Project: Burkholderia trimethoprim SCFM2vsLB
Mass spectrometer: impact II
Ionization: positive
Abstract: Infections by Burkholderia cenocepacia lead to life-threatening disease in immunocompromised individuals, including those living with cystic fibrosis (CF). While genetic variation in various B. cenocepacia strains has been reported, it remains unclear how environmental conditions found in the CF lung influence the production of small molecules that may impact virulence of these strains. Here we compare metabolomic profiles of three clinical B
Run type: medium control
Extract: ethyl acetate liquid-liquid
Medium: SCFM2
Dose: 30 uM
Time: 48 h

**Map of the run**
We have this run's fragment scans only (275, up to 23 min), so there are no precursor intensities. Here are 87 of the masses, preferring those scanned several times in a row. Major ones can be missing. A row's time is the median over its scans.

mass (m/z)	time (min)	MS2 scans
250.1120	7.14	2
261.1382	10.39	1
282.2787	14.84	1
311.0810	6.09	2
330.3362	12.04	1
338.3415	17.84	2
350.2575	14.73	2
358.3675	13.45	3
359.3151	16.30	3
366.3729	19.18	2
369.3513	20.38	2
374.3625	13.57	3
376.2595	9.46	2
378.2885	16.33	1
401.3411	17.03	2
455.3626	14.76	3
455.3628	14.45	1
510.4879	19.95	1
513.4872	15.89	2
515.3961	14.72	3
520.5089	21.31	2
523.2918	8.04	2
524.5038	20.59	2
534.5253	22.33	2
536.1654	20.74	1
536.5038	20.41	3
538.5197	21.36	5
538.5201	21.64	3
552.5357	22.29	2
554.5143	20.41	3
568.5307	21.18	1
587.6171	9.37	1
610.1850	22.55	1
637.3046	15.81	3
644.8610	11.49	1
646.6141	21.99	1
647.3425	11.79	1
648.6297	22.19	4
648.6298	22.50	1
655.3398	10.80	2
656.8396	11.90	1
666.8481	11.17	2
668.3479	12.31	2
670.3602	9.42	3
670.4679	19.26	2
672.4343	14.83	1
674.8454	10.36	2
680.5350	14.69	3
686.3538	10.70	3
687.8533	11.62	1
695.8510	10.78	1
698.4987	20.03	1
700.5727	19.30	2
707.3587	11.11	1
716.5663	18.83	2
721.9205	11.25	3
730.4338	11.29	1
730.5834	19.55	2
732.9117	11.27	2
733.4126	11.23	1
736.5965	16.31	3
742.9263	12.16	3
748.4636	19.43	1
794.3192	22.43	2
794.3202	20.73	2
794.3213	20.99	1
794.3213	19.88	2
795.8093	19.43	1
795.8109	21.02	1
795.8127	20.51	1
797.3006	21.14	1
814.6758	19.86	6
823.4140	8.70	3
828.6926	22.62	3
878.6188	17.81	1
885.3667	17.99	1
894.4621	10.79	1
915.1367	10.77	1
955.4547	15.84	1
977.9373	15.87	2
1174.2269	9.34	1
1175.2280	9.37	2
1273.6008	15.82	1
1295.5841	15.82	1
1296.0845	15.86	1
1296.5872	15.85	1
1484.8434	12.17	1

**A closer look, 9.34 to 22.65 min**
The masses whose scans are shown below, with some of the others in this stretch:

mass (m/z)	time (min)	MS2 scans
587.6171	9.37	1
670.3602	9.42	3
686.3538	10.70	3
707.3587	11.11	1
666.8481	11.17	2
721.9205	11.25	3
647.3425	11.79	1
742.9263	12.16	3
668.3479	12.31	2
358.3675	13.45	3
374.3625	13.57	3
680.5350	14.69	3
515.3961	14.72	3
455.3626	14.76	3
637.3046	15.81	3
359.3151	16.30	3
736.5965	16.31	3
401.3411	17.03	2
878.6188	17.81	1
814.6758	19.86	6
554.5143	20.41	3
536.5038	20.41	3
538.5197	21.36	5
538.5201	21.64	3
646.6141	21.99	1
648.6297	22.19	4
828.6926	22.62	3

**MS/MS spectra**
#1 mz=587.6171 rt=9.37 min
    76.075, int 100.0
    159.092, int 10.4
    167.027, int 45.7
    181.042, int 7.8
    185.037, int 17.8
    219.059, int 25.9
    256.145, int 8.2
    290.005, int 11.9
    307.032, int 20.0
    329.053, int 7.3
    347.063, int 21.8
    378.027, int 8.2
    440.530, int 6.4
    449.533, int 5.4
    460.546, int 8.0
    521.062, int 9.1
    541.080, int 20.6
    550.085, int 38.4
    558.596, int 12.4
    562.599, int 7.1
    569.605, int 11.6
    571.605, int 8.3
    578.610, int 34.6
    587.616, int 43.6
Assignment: Neutral losses: H2O to 569.605. Fragments with one fitting formula: 76.075 C3H10NO+. Formula: undetermined. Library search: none.

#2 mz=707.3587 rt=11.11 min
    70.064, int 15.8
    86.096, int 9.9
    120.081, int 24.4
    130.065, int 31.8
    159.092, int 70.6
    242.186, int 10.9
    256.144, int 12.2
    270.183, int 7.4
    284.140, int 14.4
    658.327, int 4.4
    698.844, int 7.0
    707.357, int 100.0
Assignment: Fragments with one fitting formula: 86.096 C5H12N+, 70.064 C4H8N+. Commonly read as 70.064 (proline immonium), though other structures fit. Formula: undetermined. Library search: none.

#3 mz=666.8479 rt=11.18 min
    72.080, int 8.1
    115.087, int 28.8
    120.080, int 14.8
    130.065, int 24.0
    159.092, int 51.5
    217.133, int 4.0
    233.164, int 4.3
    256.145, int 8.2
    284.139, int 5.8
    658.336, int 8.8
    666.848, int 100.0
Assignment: Fragments with one fitting formula: 115.087 C5H11N2O+, 72.080 C4H10N+. Formula: undetermined. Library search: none.

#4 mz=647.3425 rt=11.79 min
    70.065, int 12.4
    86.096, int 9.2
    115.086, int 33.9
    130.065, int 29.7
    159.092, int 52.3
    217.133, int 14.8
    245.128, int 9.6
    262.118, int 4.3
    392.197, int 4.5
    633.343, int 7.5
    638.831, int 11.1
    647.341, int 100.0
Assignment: Fragments with one fitting formula: 115.086 C5H11N2O+, 86.096 C5H12N+, 70.065 C4H8N+. Commonly read as 86.096 (leucine or isoleucine immonium), 70.065 (proline immonium), though other structures fit. Formula: undetermined. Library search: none.

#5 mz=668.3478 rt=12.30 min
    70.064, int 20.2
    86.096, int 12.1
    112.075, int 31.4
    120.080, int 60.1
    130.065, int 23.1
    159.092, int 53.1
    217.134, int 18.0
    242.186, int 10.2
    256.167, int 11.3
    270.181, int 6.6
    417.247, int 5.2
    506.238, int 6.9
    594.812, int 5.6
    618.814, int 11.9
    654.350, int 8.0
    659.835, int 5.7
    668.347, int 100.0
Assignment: Fragments with one fitting formula: 86.096 C5H12N+, 70.064 C4H8N+. Commonly read as 86.096 (leucine or isoleucine immonium), 70.064 (proline immonium), though other structures fit. Formula: undetermined. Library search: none.

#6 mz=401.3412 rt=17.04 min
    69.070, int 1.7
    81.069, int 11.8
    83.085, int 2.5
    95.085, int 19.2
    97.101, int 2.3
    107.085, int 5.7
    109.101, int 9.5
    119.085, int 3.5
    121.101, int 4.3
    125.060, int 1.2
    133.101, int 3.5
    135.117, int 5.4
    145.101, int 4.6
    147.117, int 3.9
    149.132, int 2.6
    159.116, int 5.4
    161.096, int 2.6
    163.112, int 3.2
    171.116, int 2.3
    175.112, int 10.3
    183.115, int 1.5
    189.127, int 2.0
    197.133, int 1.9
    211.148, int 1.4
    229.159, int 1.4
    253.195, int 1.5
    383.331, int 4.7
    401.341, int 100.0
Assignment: Tentatively 7-Oxocholesterol, CC(C)CCCC(C)C1CCC2C3C(=O)C=C4CC(O)CCC4(C)C3CCC12C (C27H44O2, [M+H]+). Likely class: Steroids and steroid derivatives.
Fragment ions:
- 69.070 C5H9+
- 81.069 C6H9+
- 83.085 C6H11+
- 95.085 C7H11+
- 97.101 C7H13+
- 107.085 C8H11+
- 109.101 C8H13+
- 119.085 C9H11+
- 121.101 C9H13+
- 125.060 C7H9O2+
- 133.101 C10H13+
- 135.117 C10H15+
- 145.101 C11H13+
- 147.117 C11H15+
- 149.132 C11H17+
- 159.116 C12H15+
- 161.096 C11H13O+
- 163.112 C11H15O+
- 171.116 C13H15+
- 175.112 C12H15O+
- 183.115 C14H15+
- 189.127 C13H17O+
- 197.133 C15H17+
- 211.148 C16H19+
- 229.159 C16H21O+
- 383.331 C27H43O+ loss of H2O
- 401.341 C27H45O2+ precursor
Ranked candidates for C27H44O2 [M+H]+:
- 7-Oxocholesterol, CC(C)CCCC(C)C1CCC2C3C(=O)C=C4CC(O)CCC4(C)C3CCC12C, p=0.60
- not listed, p=0.40

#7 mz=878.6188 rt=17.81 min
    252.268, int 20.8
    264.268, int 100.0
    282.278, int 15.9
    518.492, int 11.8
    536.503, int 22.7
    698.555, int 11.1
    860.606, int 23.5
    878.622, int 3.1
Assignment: Tentatively the lipid Hex2Cer 34:1;O3 (C46H87NO14, [M+H]+).
Fragment ions:
- 252.268 C17H34N+
- 264.268 C18H34N+
- 282.278 C18H36NO+
- 518.492 C34H64NO2+
- 536.503 C34H66NO3+
- 698.555 C40H76NO8+
- 860.606 C46H86NO13+ loss of H2O
- 878.622 C46H88NO14+ precursor

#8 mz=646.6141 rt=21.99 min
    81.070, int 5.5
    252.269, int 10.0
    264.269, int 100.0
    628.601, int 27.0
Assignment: Probably Cer 42:3;O2, C42H79NO3, as [M+H]+.
Fragment ions:
- 81.070 C6H9+
- 252.269 C17H34N+
- 264.269 C18H34N+
- 628.601 C42H78NO2+ loss of H2O

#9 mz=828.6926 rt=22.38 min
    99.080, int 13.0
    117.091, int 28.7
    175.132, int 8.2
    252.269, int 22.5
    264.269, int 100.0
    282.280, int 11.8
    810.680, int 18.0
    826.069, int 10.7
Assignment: Tentatively the lipid HexCer 42:1;O3 (C48H93NO9, [M+H]+). This scan alone may not settle the call.
Fragment ions:
- 99.080 C6H11O+
- 117.091 C6H13O2+
- 175.132 C9H19O3+
- 252.269 C17H34N+
- 264.269 C18H34N+
- 282.280 C18H36NO+
- 810.680 C48H92NO8+ loss of H2O

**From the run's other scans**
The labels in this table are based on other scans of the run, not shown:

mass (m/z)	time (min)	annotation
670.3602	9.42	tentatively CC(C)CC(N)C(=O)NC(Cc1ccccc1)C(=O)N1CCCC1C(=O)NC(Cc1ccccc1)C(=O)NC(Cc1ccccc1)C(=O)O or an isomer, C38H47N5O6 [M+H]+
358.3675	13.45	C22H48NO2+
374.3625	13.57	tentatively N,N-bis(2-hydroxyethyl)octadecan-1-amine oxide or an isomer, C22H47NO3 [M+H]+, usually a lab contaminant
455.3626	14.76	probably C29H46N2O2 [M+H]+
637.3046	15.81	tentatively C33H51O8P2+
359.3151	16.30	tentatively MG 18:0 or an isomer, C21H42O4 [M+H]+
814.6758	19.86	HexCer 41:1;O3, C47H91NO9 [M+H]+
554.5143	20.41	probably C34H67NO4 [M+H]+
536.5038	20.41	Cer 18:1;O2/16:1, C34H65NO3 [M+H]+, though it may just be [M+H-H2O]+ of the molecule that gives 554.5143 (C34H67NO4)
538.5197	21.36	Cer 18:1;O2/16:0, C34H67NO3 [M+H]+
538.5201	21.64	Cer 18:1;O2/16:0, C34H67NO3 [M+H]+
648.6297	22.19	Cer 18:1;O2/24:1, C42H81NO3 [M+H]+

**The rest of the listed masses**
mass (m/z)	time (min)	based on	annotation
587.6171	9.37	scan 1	not assigned
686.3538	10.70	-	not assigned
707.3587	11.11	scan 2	not assigned
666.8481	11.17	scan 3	not assigned
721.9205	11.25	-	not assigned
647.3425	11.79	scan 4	not assigned
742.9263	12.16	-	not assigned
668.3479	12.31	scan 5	not assigned
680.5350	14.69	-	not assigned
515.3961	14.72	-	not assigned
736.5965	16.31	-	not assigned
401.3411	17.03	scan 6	tentatively 7-Oxocholesterol, C27H44O2 [M+H]+
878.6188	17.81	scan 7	tentatively Hex2Cer 34:1;O3, C46H87NO14 [M+H]+
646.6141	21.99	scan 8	likely Cer 42:3;O2, C42H79NO3 [M+H]+
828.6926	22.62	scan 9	tentatively HexCer 42:1;O3, C48H93NO9 [M+H]+